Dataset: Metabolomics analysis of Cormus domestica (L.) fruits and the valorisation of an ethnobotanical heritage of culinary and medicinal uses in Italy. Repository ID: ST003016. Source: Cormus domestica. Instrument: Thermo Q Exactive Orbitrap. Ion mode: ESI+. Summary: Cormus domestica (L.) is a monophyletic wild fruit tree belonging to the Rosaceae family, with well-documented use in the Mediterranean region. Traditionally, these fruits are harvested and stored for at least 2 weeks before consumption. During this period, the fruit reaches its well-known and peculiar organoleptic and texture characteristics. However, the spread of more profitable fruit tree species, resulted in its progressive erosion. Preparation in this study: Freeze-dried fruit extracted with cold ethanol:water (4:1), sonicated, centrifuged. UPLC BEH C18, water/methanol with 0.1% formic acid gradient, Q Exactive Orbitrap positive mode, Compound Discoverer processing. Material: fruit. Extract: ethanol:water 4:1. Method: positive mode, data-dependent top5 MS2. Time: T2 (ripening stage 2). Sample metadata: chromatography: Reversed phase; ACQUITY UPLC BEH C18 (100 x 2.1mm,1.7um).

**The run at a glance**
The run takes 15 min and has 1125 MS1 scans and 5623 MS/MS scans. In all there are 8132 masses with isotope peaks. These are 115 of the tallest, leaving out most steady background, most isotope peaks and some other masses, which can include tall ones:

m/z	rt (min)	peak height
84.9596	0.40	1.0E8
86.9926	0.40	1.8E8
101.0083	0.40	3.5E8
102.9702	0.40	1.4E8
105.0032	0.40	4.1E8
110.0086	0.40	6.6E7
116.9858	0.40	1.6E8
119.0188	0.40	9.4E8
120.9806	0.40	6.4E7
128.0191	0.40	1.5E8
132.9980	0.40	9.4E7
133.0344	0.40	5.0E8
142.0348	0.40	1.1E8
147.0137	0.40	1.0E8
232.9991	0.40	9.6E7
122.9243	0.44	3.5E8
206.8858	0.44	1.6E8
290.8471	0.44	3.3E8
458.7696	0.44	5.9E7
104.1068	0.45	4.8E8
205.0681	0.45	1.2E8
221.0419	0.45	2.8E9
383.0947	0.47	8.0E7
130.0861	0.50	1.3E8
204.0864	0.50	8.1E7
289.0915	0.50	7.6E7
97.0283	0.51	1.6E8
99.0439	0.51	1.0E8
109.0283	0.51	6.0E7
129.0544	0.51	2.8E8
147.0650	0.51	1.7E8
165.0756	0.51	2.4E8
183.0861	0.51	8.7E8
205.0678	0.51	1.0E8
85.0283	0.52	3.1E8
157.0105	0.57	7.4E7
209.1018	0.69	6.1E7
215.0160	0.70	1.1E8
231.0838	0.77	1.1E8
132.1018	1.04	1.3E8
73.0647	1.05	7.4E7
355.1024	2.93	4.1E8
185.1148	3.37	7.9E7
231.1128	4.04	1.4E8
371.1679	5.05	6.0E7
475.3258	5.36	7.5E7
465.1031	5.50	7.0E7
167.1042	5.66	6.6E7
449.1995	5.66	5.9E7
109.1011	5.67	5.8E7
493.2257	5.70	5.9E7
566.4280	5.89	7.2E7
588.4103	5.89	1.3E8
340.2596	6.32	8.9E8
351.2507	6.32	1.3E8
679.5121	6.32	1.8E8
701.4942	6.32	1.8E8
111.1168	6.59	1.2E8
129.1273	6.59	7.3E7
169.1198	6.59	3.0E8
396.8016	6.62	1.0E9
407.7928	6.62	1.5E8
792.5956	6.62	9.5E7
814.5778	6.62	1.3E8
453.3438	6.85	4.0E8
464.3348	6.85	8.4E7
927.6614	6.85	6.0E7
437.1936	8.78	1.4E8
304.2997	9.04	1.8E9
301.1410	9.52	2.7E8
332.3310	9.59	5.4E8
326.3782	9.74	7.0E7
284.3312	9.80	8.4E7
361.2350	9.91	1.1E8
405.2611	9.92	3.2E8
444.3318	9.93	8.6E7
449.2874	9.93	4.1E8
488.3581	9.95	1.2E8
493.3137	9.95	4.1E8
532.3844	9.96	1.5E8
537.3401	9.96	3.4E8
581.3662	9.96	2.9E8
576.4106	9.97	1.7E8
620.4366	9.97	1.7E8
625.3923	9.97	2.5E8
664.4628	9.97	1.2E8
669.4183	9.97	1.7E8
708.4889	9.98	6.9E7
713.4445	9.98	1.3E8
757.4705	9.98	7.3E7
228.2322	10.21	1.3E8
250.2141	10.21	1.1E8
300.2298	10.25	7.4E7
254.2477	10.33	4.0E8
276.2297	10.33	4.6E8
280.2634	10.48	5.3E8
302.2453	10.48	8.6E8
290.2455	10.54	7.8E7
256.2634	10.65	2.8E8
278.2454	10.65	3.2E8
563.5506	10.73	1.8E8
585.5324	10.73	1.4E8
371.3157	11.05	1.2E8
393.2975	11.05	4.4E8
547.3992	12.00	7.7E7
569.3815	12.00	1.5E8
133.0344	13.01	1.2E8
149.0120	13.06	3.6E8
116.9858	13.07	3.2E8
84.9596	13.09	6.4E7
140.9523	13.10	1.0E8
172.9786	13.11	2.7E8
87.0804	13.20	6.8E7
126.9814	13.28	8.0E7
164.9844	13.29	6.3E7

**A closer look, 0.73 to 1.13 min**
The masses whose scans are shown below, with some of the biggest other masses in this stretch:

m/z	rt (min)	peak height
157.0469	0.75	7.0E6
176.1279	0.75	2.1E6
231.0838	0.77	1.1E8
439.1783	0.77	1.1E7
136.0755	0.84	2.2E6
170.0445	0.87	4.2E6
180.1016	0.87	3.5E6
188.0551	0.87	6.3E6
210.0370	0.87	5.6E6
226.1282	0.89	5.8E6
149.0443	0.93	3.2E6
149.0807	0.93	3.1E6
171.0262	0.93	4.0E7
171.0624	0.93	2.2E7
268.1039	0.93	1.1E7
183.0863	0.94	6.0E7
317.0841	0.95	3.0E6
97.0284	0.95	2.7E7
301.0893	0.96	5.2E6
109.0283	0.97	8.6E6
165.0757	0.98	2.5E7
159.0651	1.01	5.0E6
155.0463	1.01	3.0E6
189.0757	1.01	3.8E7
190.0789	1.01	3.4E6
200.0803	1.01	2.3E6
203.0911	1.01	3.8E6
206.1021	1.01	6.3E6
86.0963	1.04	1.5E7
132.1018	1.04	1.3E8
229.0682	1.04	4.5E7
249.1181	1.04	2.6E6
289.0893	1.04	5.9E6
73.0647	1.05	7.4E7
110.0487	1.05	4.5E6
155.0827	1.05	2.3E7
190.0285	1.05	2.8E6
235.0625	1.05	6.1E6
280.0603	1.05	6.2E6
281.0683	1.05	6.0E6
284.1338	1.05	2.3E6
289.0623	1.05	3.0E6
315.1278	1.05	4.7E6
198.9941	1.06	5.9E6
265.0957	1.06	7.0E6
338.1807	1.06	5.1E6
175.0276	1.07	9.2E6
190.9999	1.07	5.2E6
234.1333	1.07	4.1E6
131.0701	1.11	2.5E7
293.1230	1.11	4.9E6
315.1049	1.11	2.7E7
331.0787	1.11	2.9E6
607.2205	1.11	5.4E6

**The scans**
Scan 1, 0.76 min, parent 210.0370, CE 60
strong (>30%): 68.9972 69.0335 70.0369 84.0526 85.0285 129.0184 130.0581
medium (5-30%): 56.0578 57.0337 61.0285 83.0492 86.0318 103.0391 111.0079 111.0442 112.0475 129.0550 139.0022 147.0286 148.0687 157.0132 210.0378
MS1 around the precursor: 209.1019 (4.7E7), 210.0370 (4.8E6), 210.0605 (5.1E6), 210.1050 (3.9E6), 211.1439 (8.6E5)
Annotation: Ion formula C7H9NNaO5+; adduct and structure open. This ion alone may not settle the call. Confidence 0.98.
Peaks:
210.0378 = C7H9NNaO5+ precursor
157.0132 = C6H5O5+
147.0286 = C5H7O5+
129.0550 = C6H9O3+
129.0184 = C5H5O4+
111.0442 = C6H7O2+
111.0079 = C5H3O3+
103.0391 = C4H7O3+
85.0285 = C4H5O2+
83.0492 = C5H7O+
69.0335 = C4H5O+
68.9972 = C3HO2+
61.0285 = C2H5O2+
57.0337 = C3H5O+

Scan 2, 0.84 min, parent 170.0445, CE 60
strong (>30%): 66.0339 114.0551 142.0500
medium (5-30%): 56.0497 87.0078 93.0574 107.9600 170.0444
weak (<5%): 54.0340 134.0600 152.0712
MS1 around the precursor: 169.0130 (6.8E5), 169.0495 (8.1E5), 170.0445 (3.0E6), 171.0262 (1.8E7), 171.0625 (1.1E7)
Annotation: Ion formula C7H8NO4+; adduct and structure open. Confidence 1.00.
Candidates, with the chance of each:
Macpca, O=C(O)CC(=O)NC1(C(=O)O)CC1 as [M+H-H2O]+, p=22%
CC(O)C(NC(=O)CC(=O)O)C(=O)O as [M+H-2H2O]+ (in silico), p=4%
other, p=74%
Peaks:
170.0444 = C7H8NO4+ precursor
142.0500 = C6H8NO3+
114.0551 = C5H8NO2+
87.0078 = C3H3O3+
66.0339 = C4H4N+
56.0497 = C3H6N+
54.0340 = C3H4N+

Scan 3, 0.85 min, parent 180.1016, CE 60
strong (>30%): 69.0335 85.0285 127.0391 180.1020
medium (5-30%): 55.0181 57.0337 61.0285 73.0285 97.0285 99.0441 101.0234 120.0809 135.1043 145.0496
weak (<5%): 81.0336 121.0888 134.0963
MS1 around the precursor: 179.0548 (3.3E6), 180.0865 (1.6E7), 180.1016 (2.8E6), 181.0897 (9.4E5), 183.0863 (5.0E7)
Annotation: Small ions: 120.0809 C8H10N+, 99.0441 C5H7O2+, 97.0285 C5H5O2+, 85.0285 C4H5O2+, 73.0285 C3H5O2+, 69.0335 C4H5O+, 61.0285 C2H5O2+, 57.0337 C3H5O+, 55.0181 C3H3O+. The spectrum may be mixed.

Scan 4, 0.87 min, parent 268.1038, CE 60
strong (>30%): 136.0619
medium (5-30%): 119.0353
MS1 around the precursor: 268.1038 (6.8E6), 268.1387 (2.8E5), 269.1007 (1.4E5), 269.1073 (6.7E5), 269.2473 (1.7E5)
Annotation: [M+H]+ of C10H13N5O4, probably Adenosine, Nc1ncnc2c1ncn2C1OC(CO)C(O)C1O. Confidence 0.84. Likely class: Purine nucleosides.
Candidates for C10H13N5O4 [M+H]+, with the chance of each:
Adenosine, Nc1ncnc2c1ncn2C1OC(CO)C(O)C1O, p=84%
other, p=16%
Peaks:
136.0619 = C5H6N5+ protonated adenine
119.0353 = C5H3N4+

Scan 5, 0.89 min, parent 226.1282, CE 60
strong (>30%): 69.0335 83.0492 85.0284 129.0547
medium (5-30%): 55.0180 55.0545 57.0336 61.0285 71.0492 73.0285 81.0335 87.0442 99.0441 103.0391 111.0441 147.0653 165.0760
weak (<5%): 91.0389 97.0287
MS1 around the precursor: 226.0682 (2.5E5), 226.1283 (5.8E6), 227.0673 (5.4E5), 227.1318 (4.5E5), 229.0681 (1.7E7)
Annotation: Ion formula C8H20NO6+; adduct and structure open. Confidence 1.00.
Peaks:
165.0760 = C6H13O5+
147.0653 = C6H11O4+
129.0547 = C6H9O3+
111.0441 = C6H7O2+
103.0391 = C4H7O3+
99.0441 = C5H7O2+
97.0287 = C5H5O2+
91.0389 = C3H7O3+
87.0442 = C4H7O2+
85.0284 = C4H5O2+
83.0492 = C5H7O+
81.0335 = C5H5O+
73.0285 = C3H5O2+
71.0492 = C4H7O+
69.0335 = C4H5O+
61.0285 = C2H5O2+
57.0336 = C3H5O+
55.0545 = C4H7+
55.0180 = C3H3O+

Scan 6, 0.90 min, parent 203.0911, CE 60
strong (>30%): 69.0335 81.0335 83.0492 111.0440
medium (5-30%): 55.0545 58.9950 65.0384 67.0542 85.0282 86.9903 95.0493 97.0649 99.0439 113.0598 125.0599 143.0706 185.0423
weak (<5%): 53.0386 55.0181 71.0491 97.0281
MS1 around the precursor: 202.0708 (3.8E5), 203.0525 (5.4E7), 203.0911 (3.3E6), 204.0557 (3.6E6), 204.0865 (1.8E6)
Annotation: Ion formula C9H15O5+; adduct and structure open. Confidence 0.98.
Candidates for C9H14O5 [M+H]+, with the chance of each:
COC1COC2C(OC(C)=O)COC12, p=41%
COC1OC(C)C2OC2C1OC(C)=O, p=6%
other, p=53%
Peaks:
143.0706 = C7H11O3+
125.0599 = C7H9O2+
113.0598 = C6H9O2+
111.0440 = C6H7O2+
99.0439 = C5H7O2+
97.0649 = C6H9O+
97.0281 = C5H5O2+
95.0493 = C6H7O+
85.0282 = C4H5O2+
83.0492 = C5H7O+
81.0335 = C5H5O+
71.0491 = C4H7O+
69.0335 = C4H5O+
67.0542 = C5H7+
65.0384 = C5H5+
55.0545 = C4H7+
55.0181 = C3H3O+
53.0386 = C4H5+

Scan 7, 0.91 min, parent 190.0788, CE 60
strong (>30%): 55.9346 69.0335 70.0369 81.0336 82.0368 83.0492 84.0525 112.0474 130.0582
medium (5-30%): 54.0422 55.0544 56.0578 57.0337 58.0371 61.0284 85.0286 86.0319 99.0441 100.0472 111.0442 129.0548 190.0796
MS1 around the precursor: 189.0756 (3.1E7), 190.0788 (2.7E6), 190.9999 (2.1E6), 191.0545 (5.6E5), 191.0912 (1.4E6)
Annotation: Ion formula C8H13O5+; adduct and structure open. What was isolated is the M+1 isotope of that ion.

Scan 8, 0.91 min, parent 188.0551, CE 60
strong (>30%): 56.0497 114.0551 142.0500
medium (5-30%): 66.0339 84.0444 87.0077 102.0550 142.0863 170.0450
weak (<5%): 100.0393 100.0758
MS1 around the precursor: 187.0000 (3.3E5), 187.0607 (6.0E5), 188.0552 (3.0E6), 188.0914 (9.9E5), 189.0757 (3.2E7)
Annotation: Ion formula C7H10NO5+; adduct and structure open. Confidence 1.00.
Peaks:
170.0450 = C7H8NO4+
142.0500 = C6H8NO3+
114.0551 = C5H8NO2+
102.0550 = C4H8NO2+
100.0758 = C5H10NO+
100.0393 = C4H6NO2+
87.0077 = C3H3O3+
84.0444 = C4H6NO+
66.0339 = C4H4N+
56.0497 = C3H6N+

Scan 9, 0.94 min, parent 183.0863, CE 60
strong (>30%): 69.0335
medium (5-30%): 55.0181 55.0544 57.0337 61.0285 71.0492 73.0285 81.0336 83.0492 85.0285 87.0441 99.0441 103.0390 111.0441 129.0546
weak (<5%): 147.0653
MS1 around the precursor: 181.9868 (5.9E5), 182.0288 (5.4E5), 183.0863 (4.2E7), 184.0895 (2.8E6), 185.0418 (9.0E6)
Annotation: Level 3: C6H14O6 | [M+H]+ | Mannitol or isomer | C(O)C(O)C(O)C(O)C(O)CO.
Peaks:
147.0653 = C6H11O4+
129.0546 = C6H9O3+
111.0441 = C6H7O2+
103.0390 = C4H7O3+
99.0441 = C5H7O2+
87.0441 = C4H7O2+
85.0285 = C4H5O2+
83.0492 = C5H7O+
81.0336 = C5H5O+
73.0285 = C3H5O2+
71.0492 = C4H7O+
69.0335 = C4H5O+
61.0285 = C2H5O2+
57.0337 = C3H5O+
55.0544 = C4H7+
55.0181 = C3H3O+

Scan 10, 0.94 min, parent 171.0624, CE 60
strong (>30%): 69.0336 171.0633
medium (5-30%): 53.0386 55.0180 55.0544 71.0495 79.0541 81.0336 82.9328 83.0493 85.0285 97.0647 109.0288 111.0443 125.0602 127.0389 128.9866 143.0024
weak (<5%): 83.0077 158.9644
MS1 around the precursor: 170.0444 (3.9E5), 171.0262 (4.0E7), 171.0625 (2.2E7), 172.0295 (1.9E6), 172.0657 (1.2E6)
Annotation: Likely formula C6H12O4 ([M+Na]+, ion C6H12NaO4+). This ion alone may not settle the call. Confidence 0.92.
Peaks:
171.0633 = C6H12NaO4+ precursor
111.0443 = C6H7O2+
97.0647 = C6H9O+
85.0285 = C4H5O2+
83.0493 = C5H7O+
81.0336 = C5H5O+
79.0541 = C6H7+
71.0495 = C4H7O+
69.0336 = C4H5O+
55.0544 = C4H7+
55.0180 = C3H3O+
53.0386 = C4H5+

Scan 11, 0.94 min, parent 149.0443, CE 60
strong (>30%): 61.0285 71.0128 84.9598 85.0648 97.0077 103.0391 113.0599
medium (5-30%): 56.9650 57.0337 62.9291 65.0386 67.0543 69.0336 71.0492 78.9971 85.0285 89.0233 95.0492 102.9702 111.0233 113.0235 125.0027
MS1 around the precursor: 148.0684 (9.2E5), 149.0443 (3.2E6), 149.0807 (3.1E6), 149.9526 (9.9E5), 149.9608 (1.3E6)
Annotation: Likely formula C5H8O5 ([M+H]+, ion C5H9O5+). The spectrum may be mixed.

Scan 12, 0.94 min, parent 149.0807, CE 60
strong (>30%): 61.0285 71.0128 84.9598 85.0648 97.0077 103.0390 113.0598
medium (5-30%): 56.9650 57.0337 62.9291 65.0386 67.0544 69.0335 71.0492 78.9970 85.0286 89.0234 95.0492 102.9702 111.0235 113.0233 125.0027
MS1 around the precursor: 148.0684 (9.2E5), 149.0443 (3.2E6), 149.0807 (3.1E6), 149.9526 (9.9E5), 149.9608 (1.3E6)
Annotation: Elutes with scan 10, and the two masses fit one molecule, C6H12O4, as [M+Na]+ there and [M+H]+ here. So this ion is probably C6H13O4+.
Candidates for C6H12O4 [M+H]+, with the chance of each:
3,5-dihydroxyhexanoic acid, CC(O)CC(O)CC(=O)O, p=32%
beta-Olivopyranose, CC1OC(O)CC(O)C1O, p=4%
1,2,5-trihydroxyhexan-3-one, CC(O)CC(=O)C(O)CO, p=4%
other, p=60%
Peaks:
113.0598 = C6H9O2+
103.0390 = C4H7O3+
95.0492 = C6H7O+
89.0234 = C3H5O3+
85.0648 = C5H9O+
85.0286 = C4H5O2+
71.0492 = C4H7O+
71.0128 = C3H3O2+
69.0335 = C4H5O+
67.0544 = C5H7+
65.0386 = C5H5+
61.0285 = C2H5O2+
57.0337 = C3H5O+

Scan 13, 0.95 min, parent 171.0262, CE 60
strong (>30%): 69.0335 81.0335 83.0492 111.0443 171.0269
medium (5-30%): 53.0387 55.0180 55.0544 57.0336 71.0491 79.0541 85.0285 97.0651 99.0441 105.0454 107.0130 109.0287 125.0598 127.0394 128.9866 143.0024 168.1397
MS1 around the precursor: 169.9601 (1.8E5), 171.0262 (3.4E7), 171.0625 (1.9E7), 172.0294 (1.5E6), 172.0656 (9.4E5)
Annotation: Elutes with scan 11, and the two masses fit one molecule, C5H8O5, as [M+H]+ there and [M+Na]+ here. That would make the ion C5H8NaO5+.
Candidates for C5H8O5 [M+Na]+, with the chance of each:
Xylono-1,5-lactone, O=C1OCC(O)C(O)C1O, p=9%
Ribono-1,4-lactone, O=C1OC(CO)C(O)C1O, p=6%
2-Hydroxyglutaric acid, O=C(O)CCC(O)C(=O)O, p=3%
other, p=82%
Peaks:
171.0269 = C5H8NaO5+ precursor
85.0285 = C4H5O2+
69.0335 = C4H5O+
57.0336 = C3H5O+
55.0180 = C3H3O+
53.0387 = C4H5+

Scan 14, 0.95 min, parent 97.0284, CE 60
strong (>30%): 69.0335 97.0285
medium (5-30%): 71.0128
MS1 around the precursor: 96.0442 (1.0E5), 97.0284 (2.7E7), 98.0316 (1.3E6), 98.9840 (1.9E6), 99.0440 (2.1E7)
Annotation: Ion formula C5H5O2+; adduct and structure open. Confidence 1.00.
Peaks:
97.0285 = C5H5O2+ precursor
71.0128 = C3H3O2+
69.0335 = C4H5O+

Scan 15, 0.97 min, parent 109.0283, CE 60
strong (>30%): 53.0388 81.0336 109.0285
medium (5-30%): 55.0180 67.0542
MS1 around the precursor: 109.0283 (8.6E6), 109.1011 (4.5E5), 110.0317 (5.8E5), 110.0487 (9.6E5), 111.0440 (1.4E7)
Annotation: Ion formula C6H5O2+; adduct and structure open. Confidence 1.00.
Peaks:
109.0285 = C6H5O2+ precursor
81.0336 = C5H5O+
55.0180 = C3H3O+
53.0388 = C4H5+

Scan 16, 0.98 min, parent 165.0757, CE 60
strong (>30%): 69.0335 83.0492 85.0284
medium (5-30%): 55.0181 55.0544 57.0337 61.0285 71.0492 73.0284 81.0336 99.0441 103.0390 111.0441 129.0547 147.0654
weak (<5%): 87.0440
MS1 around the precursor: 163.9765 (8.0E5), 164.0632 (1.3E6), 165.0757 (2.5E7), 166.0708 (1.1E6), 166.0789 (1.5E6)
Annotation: Ion formula C6H13O5+; adduct and structure open. Confidence 1.00.
Peaks:
147.0654 = C6H11O4+
129.0547 = C6H9O3+
111.0441 = C6H7O2+
103.0390 = C4H7O3+
99.0441 = C5H7O2+
87.0440 = C4H7O2+
85.0284 = C4H5O2+
83.0492 = C5H7O+
81.0336 = C5H5O+
73.0284 = C3H5O2+
71.0492 = C4H7O+
69.0335 = C4H5O+
61.0285 = C2H5O2+
57.0337 = C3H5O+
55.0544 = C4H7+
55.0181 = C3H3O+

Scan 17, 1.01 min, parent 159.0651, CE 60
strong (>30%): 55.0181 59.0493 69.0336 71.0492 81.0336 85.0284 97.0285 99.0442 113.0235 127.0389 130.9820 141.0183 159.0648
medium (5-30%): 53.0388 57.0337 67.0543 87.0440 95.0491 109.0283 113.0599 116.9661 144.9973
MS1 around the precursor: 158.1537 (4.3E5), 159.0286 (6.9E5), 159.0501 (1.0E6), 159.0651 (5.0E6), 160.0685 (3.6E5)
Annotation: Likely formula C7H10O4 ([M+H]+, ion C7H11O4+). Confidence 0.79.
Peaks:
159.0648 = C7H11O4+ precursor
127.0389 = C6H7O3+
113.0599 = C6H9O2+
113.0235 = C5H5O3+
109.0283 = C6H5O2+
99.0442 = C5H7O2+
97.0285 = C5H5O2+
95.0491 = C6H7O+
87.0440 = C4H7O2+
85.0284 = C4H5O2+
81.0336 = C5H5O+
71.0492 = C4H7O+
69.0336 = C4H5O+
67.0543 = C5H7+
59.0493 = C3H7O+
57.0337 = C3H5O+
55.0181 = C3H3O+
53.0388 = C4H5+

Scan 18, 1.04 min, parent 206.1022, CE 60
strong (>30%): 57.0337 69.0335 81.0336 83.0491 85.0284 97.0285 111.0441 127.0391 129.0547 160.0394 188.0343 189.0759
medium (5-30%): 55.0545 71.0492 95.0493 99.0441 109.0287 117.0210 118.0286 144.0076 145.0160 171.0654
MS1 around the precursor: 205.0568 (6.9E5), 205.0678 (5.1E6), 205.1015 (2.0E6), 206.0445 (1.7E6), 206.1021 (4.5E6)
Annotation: Likely formula C8H12O5 ([M+NH4]+, ion C8H16NO5+). Confidence 0.92.
Candidates for C8H12O5 [M+NH4]+, with the chance of each:
Isosorbide-2-acetate, CC(=O)OC1COC2C(O)COC12, p=14%
OC1COC2C1OCC21OCCO1, p=4%
other, p=82%
Peaks:
189.0759 = C8H13O5+
171.0654 = C8H11O4+
129.0547 = C6H9O3+
127.0391 = C6H7O3+
111.0441 = C6H7O2+
109.0287 = C6H5O2+
99.0441 = C5H7O2+
97.0285 = C5H5O2+
95.0493 = C6H7O+
85.0284 = C4H5O2+
83.0491 = C5H7O+
81.0336 = C5H5O+
71.0492 = C4H7O+
69.0335 = C4H5O+
57.0337 = C3H5O+
55.0545 = C4H7+

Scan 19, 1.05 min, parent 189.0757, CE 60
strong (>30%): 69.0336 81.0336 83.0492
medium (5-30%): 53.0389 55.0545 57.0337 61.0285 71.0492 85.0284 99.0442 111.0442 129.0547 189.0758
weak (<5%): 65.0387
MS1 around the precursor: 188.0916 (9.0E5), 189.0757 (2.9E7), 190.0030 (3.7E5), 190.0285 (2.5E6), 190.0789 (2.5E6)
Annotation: Appears at about the same time as scan 18, and together they fit one molecule, C8H12O5, as [M+NH4]+ there and [M+H]+ here. That would make the ion C8H13O5+.
Peaks:
189.0758 = C8H13O5+ precursor
129.0547 = C6H9O3+
111.0442 = C6H7O2+
99.0442 = C5H7O2+
85.0284 = C4H5O2+
83.0492 = C5H7O+
81.0336 = C5H5O+
71.0492 = C4H7O+
69.0336 = C4H5O+
65.0387 = C5H5+
61.0285 = C2H5O2+
57.0337 = C3H5O+
55.0545 = C4H7+
53.0389 = C4H5+

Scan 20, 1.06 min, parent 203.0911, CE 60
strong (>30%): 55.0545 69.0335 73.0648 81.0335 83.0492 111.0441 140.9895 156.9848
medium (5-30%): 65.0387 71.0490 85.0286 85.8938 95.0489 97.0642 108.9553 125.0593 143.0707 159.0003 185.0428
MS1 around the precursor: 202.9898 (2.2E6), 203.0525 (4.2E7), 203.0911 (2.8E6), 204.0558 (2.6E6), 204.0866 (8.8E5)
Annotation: Ion formula C9H15O5+; adduct and structure open. Confidence 0.98.
Candidates for C9H14O5 [M+H]+, with the chance of each:
COC1COC2C(OC(C)=O)COC12, p=41%
COC1OC(C)C2OC2C1OC(C)=O, p=6%
other, p=53%
Peaks:
143.0707 = C7H11O3+
125.0593 = C7H9O2+
111.0441 = C6H7O2+
97.0642 = C6H9O+
95.0489 = C6H7O+
85.0286 = C4H5O2+
83.0492 = C5H7O+
81.0335 = C5H5O+
73.0648 = C4H9O+
71.0490 = C4H7O+
69.0335 = C4H5O+
65.0387 = C5H5+
55.0545 = C4H7+

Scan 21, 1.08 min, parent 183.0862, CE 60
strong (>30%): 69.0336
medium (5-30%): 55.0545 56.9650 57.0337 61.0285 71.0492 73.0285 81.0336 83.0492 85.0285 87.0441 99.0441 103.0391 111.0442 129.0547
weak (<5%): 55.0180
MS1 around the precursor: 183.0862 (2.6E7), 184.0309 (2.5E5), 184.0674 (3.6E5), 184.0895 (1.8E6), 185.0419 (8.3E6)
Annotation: C6H14O6, [M+H]+: Mannitol or an isomer (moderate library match). C(O)(CO)C(O)C(O)C(O)CO.
Peaks:
129.0547 = C6H9O3+
111.0442 = C6H7O2+
103.0391 = C4H7O3+
99.0441 = C5H7O2+
87.0441 = C4H7O2+
85.0285 = C4H5O2+
83.0492 = C5H7O+
81.0336 = C5H5O+
73.0285 = C3H5O2+
71.0492 = C4H7O+
69.0336 = C4H5O+
61.0285 = C2H5O2+
57.0337 = C3H5O+
55.0545 = C4H7+
55.0180 = C3H3O+

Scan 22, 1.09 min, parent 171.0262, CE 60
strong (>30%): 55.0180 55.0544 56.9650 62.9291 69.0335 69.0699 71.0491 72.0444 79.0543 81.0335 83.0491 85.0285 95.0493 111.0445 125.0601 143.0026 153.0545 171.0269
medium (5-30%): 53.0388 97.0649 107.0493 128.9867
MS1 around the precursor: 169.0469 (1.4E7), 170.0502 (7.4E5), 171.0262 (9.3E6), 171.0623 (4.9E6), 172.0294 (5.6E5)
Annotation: Appears at about the same time as scan 11, and together they fit one molecule, C5H8O5, as [M+H]+ there and [M+Na]+ here. That would make the ion C5H8NaO5+.

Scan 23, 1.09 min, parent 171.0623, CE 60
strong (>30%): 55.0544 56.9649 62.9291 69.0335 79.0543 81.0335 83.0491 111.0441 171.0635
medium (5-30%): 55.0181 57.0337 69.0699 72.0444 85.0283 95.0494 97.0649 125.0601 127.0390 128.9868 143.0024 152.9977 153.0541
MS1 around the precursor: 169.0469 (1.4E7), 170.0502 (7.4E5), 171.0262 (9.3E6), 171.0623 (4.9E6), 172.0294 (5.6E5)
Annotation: Tentative composition C6H12NaO4+. This ion alone may not settle the call. Confidence 0.67. The spectrum may be mixed.
Peaks:
171.0635 = C6H12NaO4+ precursor
111.0441 = C6H7O2+
97.0649 = C6H9O+
95.0494 = C6H7O+
85.0283 = C4H5O2+
83.0491 = C5H7O+
81.0335 = C5H5O+
79.0543 = C6H7+
69.0699 = C5H9+
69.0335 = C4H5O+
57.0337 = C3H5O+
55.0544 = C4H7+
55.0181 = C3H3O+

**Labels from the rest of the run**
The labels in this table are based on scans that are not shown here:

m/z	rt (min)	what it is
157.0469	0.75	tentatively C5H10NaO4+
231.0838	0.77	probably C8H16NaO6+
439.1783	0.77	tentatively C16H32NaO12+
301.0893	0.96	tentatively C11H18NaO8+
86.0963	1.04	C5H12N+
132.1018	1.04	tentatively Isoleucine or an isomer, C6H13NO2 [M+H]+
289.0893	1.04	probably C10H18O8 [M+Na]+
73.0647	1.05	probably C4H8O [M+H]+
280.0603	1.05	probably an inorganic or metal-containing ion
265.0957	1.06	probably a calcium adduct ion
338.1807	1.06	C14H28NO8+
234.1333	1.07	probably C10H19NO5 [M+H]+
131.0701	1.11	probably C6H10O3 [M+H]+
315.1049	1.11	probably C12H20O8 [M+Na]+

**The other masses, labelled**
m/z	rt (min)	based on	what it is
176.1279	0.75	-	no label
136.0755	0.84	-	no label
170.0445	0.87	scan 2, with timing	probably [M+H-H2O]+ of the molecule that gives 188.0551 (C7H9NO5)
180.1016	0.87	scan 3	no label
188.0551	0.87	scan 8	C7H10NO5+, which with 210.0370 and 170.0445 fits [M+H]+ of C7H9NO5
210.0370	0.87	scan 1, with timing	probably [M+Na]+ of the molecule that gives 188.0551 (C7H9NO5)
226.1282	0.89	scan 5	C8H20NO6+
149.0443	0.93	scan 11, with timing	probably [M+H]+ of the molecule that gives 171.0262 (C5H8O5)
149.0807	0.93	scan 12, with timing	probably [M+H]+ of the molecule that gives 171.0624 (C6H12O4)
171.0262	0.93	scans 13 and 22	probably C5H8O5 [M+Na]+
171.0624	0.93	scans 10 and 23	probably C6H12O4 [M+Na]+
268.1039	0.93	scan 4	likely Adenosine, C10H13N5O4 [M+H]+
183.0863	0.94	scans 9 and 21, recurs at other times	tentatively Mannitol or an isomer, C6H14O6 [M+H]+ (perhaps background, or a peak's tail)
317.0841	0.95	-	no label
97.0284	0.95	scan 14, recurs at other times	C5H5O2+ (perhaps background, or a peak's tail)
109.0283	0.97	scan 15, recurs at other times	C6H5O2+ (perhaps background, or a peak's tail)
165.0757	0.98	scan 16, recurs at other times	C6H13O5+ (perhaps background, or a peak's tail)
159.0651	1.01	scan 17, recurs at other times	probably C7H10O4 [M+H]+ (perhaps background, or a peak's tail)
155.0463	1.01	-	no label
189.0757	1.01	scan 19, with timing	probably [M+H]+ of the molecule that gives 206.1021 (C8H12O5)
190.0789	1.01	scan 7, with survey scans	probably an isotope peak of 189.0757
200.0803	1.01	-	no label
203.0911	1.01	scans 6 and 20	C9H15O5+
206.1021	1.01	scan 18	probably C8H12O5 [M+NH4]+
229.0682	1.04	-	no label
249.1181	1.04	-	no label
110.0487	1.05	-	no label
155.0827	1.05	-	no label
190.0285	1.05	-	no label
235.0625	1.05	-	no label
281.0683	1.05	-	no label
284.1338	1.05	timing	probably [M+NH4]+ of the molecule that gives 289.0893 (C10H18O8)
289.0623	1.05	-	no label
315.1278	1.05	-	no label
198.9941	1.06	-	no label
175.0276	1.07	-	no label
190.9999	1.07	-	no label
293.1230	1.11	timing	probably [M+H]+ of the molecule that gives 315.1049 (C12H20O8)
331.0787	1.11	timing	probably [M+K]+ of the molecule that gives 315.1049 (C12H20O8)
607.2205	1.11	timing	probably [2M+Na]+ of the molecule that gives 315.1049 (C12H20O8)

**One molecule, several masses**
- At 0.87 min, 3 masses probably come from one molecule, C7H9NO5: 188.0551 [M+H]+, 210.0370 [M+Na]+ and 170.0445 [M+H-H2O]+.
- At 0.93 min, 2 masses probably come from one molecule, C5H8O5: 171.0262 [M+Na]+ and 149.0443 [M+H]+.
- At 0.93 min, 2 masses probably come from one molecule, C6H12O4: 171.0624 [M+Na]+ and 149.0807 [M+H]+.
- At 1.01 min, 2 masses probably come from one molecule, C8H12O5: 206.1021 [M+NH4]+ and 189.0757 [M+H]+.
- At 1.04 min, 2 masses probably come from one molecule, C10H18O8: 289.0893 [M+Na]+ and 284.1338 [M+NH4]+.
- At 1.11 min, 4 masses probably come from one molecule, C12H20O8: 315.1049 [M+Na]+, 293.1230 [M+H]+, 331.0787 [M+K]+ and 607.2205 [2M+Na]+.